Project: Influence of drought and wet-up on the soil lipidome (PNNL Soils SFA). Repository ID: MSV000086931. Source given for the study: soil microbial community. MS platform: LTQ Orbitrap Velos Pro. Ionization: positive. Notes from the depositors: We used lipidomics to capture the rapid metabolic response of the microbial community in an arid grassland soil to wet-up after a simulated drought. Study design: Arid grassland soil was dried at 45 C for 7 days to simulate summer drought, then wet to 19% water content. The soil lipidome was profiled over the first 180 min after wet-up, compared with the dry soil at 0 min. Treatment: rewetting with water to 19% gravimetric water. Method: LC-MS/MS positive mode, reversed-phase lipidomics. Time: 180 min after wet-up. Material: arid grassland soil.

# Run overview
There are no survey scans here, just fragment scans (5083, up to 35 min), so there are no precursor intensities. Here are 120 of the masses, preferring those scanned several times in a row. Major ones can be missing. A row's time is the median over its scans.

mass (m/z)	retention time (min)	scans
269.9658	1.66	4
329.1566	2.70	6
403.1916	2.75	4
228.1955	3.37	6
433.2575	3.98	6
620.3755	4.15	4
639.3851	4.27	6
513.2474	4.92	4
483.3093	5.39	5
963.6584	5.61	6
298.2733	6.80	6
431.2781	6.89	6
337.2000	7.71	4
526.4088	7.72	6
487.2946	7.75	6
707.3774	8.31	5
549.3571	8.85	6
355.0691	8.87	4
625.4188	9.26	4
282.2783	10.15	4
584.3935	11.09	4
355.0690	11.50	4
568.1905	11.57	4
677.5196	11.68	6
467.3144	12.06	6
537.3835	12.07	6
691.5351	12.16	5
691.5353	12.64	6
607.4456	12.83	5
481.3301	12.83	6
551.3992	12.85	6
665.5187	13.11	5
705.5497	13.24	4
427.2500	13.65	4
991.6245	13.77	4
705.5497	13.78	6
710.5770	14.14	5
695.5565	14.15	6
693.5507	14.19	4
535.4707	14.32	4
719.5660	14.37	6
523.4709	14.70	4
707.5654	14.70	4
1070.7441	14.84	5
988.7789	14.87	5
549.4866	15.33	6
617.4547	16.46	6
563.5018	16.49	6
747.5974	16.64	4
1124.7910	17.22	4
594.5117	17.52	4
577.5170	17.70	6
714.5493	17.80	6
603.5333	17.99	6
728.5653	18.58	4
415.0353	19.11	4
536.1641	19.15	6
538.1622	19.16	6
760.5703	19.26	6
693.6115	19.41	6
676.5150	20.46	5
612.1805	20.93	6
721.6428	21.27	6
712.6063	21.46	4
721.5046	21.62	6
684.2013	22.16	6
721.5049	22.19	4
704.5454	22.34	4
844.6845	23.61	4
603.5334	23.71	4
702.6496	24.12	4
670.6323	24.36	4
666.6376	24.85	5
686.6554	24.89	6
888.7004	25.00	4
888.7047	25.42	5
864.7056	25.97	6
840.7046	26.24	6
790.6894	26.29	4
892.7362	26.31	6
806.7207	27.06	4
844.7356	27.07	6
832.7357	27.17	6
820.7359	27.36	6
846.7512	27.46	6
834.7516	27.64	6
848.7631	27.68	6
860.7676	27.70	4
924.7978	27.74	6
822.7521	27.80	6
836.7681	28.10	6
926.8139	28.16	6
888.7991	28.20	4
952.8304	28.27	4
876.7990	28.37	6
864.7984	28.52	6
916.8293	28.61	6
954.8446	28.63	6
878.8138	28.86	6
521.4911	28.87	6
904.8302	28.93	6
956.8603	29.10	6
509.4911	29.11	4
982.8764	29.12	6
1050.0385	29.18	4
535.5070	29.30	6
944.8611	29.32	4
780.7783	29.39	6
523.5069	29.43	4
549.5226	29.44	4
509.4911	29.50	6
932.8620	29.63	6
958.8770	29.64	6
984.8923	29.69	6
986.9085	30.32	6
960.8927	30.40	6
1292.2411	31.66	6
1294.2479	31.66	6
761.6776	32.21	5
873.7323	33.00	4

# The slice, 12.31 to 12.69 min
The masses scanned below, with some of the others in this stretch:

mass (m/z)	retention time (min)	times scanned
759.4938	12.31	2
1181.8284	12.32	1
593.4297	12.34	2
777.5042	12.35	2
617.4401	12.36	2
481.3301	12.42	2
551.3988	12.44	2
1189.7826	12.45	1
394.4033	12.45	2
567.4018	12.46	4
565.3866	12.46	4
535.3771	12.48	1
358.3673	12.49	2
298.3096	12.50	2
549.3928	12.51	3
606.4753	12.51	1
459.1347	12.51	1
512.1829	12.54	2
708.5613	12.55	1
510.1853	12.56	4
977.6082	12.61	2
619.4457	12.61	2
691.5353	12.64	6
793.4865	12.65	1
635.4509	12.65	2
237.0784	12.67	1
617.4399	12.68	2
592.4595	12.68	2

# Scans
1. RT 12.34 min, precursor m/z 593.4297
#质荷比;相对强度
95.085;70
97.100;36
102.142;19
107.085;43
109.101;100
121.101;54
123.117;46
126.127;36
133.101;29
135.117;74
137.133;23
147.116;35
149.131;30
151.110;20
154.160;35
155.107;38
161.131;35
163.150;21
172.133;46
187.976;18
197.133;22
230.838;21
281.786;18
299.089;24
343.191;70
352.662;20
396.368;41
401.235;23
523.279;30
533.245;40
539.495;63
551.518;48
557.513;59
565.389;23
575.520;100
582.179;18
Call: Low-mass fragments fit 172.133 C9H18NO2+, 161.131 C12H17+, 155.107 C9H15O2+, 147.116 C11H15+, 137.133 C10H17+, 135.117 C10H15+, 133.101 C10H13+, 126.127 C8H16N+, 123.117 C9H15+, 121.101 C9H13+, 109.101 C8H13+, 107.085 C8H11+, 97.100 C7H13+, 95.085 C7H11+. No formula scored well. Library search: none.

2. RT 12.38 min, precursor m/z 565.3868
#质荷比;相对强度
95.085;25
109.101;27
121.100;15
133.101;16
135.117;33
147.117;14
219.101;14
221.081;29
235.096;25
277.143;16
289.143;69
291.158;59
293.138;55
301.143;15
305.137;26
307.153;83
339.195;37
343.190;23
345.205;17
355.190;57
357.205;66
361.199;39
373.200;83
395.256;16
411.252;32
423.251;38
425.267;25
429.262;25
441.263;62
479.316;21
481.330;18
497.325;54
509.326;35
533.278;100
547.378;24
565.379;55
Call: Precursor loses H2O to 547.378, C4H8 to 509.326, C5H8 to 497.325. Low-mass fragments fit 147.117 C11H15+, 135.117 C10H15+, 133.101 C10H13+, 121.100 C9H13+, 109.101 C8H13+, 95.085 C7H11+. No formula scored well. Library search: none.

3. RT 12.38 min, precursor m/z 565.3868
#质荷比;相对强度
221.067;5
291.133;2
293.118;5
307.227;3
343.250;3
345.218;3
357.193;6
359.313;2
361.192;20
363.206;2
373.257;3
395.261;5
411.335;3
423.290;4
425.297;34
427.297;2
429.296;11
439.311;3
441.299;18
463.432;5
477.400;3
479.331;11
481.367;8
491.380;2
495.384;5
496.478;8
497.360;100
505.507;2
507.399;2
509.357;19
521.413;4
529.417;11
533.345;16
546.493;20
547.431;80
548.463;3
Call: Tentative composition C36H53O5+. A better scan would help confirm this. Much of the strong signal is not assigned to this ion.

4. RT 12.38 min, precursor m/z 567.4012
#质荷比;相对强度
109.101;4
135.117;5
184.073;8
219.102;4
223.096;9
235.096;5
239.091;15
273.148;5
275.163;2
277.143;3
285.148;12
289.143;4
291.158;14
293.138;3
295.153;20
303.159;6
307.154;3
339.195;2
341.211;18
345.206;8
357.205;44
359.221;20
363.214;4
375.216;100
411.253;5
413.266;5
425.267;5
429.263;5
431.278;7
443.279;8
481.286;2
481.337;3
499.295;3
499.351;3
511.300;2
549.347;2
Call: Likely formula C36H54O5 ([M+H]+, ion C36H55O5+).
Possible structures for C36H54O5 [M+H]+ (probability):
CCC(C)C(=O)C12C(=O)C3(CC=C(C)CCC=C(C)C)CC(CC(C(C)(C)O)C(CC=C(C)C)(C3=O)C1=O)C2(C)C (0.06)
CCC(C)C(=O)C1C(=O)C2(CC=C(C)C)OC(=O)C(CC=C(C)CCC=C(C)C)(CC(CC=C(C)C)C1(C)C)C2=O (0.04)
something else (0.90)
Peaks:
135.117 = C10H15+
223.096 = C12H15O4+
235.096 = C13H15O4+
239.091 = C12H15O5+
273.148 = C17H21O3+
285.148 = C18H21O3+
289.143 = C17H21O4+
291.158 = C17H23O4+
295.153 = C16H23O5+
303.159 = C18H23O4+
341.211 = C22H29O3+
345.206 = C21H29O4+
357.205 = C22H29O4+
359.221 = C22H31O4+
363.214 = C21H31O5+
375.216 = C22H31O5+
411.253 = C26H35O4+
413.266 = C26H37O4+
425.267 = C27H37O4+
429.263 = C26H37O5+
431.278 = C26H39O5+
443.279 = C27H39O5+

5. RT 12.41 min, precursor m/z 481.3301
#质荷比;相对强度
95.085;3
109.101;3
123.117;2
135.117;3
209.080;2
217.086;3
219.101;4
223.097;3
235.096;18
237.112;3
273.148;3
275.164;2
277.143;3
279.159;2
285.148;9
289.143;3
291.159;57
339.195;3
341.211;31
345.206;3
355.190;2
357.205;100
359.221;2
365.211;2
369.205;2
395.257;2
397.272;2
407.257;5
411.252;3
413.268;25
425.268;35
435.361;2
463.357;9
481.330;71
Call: Tentative composition C31H45O4+.
Peaks:
235.096 = C13H15O4+
285.148 = C18H21O3+
291.159 = C17H23O4+
341.211 = C22H29O3+
357.205 = C22H29O4+
407.257 = C27H35O3+
413.268 = C26H37O4+
425.268 = C27H37O4+
481.330 = C31H45O4+ precursor

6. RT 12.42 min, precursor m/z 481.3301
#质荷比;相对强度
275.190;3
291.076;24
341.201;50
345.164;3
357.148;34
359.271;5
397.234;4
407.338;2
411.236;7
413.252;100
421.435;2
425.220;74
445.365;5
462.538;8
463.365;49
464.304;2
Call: Tentative composition C31H45O4+. A better scan would help confirm this. Much of the strong signal is not assigned to this ion.

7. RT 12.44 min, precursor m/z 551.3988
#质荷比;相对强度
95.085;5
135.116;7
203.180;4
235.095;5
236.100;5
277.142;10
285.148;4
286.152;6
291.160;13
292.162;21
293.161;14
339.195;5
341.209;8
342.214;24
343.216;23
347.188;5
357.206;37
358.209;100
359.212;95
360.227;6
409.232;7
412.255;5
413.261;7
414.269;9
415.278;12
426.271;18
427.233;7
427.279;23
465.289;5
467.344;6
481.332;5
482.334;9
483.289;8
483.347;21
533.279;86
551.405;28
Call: Tentative composition C36H53O4+. The selected precursor is its M+2 isotope peak.

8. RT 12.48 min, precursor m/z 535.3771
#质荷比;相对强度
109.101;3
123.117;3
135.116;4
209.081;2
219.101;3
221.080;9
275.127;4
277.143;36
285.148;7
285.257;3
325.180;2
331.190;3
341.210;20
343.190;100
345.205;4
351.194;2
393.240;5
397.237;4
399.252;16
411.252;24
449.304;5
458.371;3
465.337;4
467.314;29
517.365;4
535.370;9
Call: Tentative composition C35H51O4+.
Peaks:
135.116 = C10H15+
221.080 = C12H13O4+
277.143 = C16H21O4+
285.148 = C18H21O3+
341.210 = C22H29O3+
343.190 = C21H27O4+
393.240 = C26H33O3+
399.252 = C25H35O4+
411.252 = C26H35O4+
449.304 = C30H41O3+
467.314 = C30H43O4+
517.365 = C35H49O3+

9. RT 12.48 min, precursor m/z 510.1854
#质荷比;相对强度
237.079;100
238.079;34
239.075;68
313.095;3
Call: Candidate ion formulas, none certain: C17H36NO14S+, score 0.21. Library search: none.

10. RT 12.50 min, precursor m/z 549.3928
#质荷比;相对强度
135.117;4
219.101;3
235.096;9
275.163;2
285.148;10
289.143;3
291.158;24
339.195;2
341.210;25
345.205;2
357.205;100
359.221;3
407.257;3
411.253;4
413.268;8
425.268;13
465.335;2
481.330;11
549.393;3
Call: Tentative composition C36H53O4+.
Peaks:
135.117 = C10H15+
235.096 = C13H15O4+
285.148 = C18H21O3+
291.158 = C17H23O4+
341.210 = C22H29O3+
357.205 = C22H29O4+
413.268 = C26H37O4+
425.268 = C27H37O4+
481.330 = C31H45O4+
549.393 = C36H53O4+ precursor

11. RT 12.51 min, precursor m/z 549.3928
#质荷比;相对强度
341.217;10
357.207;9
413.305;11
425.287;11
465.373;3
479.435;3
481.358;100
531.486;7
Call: Tentative composition C36H53O4+. A better scan would help confirm this. Much of the strong signal is not assigned to this ion.

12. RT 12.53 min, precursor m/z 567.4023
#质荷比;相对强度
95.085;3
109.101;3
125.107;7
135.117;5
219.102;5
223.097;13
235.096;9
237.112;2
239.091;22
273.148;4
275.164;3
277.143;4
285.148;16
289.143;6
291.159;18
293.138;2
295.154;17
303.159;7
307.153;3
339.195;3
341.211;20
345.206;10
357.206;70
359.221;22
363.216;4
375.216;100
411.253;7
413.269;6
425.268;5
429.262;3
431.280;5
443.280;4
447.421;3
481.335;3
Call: Likely formula C36H54O5 ([M+H]+, ion C36H55O5+).
Possible structures for C36H54O5 [M+H]+ (probability):
CCC(C)C(=O)C12C(=O)C3(CC=C(C)CCC=C(C)C)CC(CC(C(C)(C)O)C(CC=C(C)C)(C3=O)C1=O)C2(C)C (0.06)
CCC(C)C(=O)C1C(=O)C2(CC=C(C)C)OC(=O)C(CC=C(C)CCC=C(C)C)(CC(CC=C(C)C)C1(C)C)C2=O (0.04)
something else (0.90)
Peaks:
135.117 = C10H15+
219.102 = C13H15O3+
223.097 = C12H15O4+
235.096 = C13H15O4+
239.091 = C12H15O5+
273.148 = C17H21O3+
285.148 = C18H21O3+
289.143 = C17H21O4+
291.159 = C17H23O4+
295.154 = C16H23O5+
303.159 = C18H23O4+
341.211 = C22H29O3+
345.206 = C21H29O4+
357.206 = C22H29O4+
359.221 = C22H31O4+
375.216 = C22H31O5+
411.253 = C26H35O4+
413.269 = C26H37O4+
425.268 = C27H37O4+
431.280 = C26H39O5+
443.280 = C27H39O5+

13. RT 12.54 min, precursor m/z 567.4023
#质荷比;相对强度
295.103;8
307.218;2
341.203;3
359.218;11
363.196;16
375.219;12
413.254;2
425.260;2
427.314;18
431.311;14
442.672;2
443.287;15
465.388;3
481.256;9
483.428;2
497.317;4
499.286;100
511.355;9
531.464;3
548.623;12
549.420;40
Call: Tentative composition C36H55O5+. A better scan would help confirm this. Much of the strong signal is not assigned to this ion.

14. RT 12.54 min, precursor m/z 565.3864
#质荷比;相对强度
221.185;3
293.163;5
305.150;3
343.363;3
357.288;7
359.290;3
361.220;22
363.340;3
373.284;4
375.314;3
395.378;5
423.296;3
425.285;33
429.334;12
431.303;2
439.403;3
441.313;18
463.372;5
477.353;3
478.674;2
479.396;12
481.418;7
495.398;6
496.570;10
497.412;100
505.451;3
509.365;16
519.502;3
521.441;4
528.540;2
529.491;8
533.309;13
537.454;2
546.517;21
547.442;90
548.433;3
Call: Tentative composition C36H53O5+. A better scan would help confirm this. Much of the strong signal is not assigned to this ion.

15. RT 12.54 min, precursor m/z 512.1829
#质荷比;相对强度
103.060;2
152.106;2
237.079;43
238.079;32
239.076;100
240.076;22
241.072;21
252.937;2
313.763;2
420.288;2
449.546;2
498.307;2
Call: Candidate ion formulas, none certain: C20H31N3NaO11+, score 0.23. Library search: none.

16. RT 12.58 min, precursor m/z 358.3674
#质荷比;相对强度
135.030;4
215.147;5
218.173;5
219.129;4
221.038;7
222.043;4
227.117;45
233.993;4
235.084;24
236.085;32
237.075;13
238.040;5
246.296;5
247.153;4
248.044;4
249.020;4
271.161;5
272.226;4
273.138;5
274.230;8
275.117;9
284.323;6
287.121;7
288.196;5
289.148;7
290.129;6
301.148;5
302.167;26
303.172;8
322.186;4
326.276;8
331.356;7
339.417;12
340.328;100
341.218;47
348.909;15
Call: Tentative composition C22H48NO2+. A better scan would help confirm this.

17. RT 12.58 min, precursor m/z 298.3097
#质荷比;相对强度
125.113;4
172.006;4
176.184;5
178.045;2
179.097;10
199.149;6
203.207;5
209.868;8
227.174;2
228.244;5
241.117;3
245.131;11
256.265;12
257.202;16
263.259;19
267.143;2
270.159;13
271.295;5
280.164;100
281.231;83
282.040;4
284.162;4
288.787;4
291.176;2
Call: Tentative composition C19H40NO+. Much of the strong signal is not assigned to this ion.

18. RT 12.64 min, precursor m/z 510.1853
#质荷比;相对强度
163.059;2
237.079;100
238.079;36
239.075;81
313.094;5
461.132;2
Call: Candidate ion formulas, none certain: C26H28N3O8+, score 0.13. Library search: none.

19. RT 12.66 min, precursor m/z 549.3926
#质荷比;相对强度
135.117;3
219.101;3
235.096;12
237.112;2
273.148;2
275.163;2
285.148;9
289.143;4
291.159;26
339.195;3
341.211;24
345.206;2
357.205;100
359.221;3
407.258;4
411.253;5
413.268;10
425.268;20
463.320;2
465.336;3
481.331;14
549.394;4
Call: Tentative composition C36H53O4+.
Peaks:
235.096 = C13H15O4+
285.148 = C18H21O3+
291.159 = C17H23O4+
341.211 = C22H29O3+
357.205 = C22H29O4+
407.258 = C27H35O3+
411.253 = C26H35O4+
413.268 = C26H37O4+
425.268 = C27H37O4+
481.331 = C31H45O4+
549.394 = C36H53O4+ precursor

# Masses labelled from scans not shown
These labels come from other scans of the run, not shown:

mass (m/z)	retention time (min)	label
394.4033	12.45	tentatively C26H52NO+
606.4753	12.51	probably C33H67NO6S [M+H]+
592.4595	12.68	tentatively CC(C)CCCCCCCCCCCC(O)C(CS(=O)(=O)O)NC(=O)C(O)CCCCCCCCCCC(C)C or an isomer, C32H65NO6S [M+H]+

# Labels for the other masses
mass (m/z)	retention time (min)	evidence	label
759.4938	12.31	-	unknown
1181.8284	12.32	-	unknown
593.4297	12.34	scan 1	unknown
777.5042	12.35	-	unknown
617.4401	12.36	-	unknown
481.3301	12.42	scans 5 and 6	tentatively C31H45O4+
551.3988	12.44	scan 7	perhaps an isotope peak of C36H53O4+
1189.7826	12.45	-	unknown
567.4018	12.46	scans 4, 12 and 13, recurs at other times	probably C36H54O5 [M+H]+ (perhaps background, or a peak's tail)
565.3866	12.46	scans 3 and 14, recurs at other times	tentatively C36H53O5+ (the spectrum may be mixed) (perhaps background, or a peak's tail)
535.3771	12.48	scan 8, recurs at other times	tentatively C35H51O4+ (perhaps background, or a peak's tail)
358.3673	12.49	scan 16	tentatively C22H48NO2+
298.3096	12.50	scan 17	tentatively C19H40NO+ (the spectrum may be mixed)
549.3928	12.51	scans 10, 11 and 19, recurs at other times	tentatively C36H53O4+ (perhaps background, or a peak's tail)
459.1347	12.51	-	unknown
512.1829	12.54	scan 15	unknown
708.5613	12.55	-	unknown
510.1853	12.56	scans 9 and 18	unknown
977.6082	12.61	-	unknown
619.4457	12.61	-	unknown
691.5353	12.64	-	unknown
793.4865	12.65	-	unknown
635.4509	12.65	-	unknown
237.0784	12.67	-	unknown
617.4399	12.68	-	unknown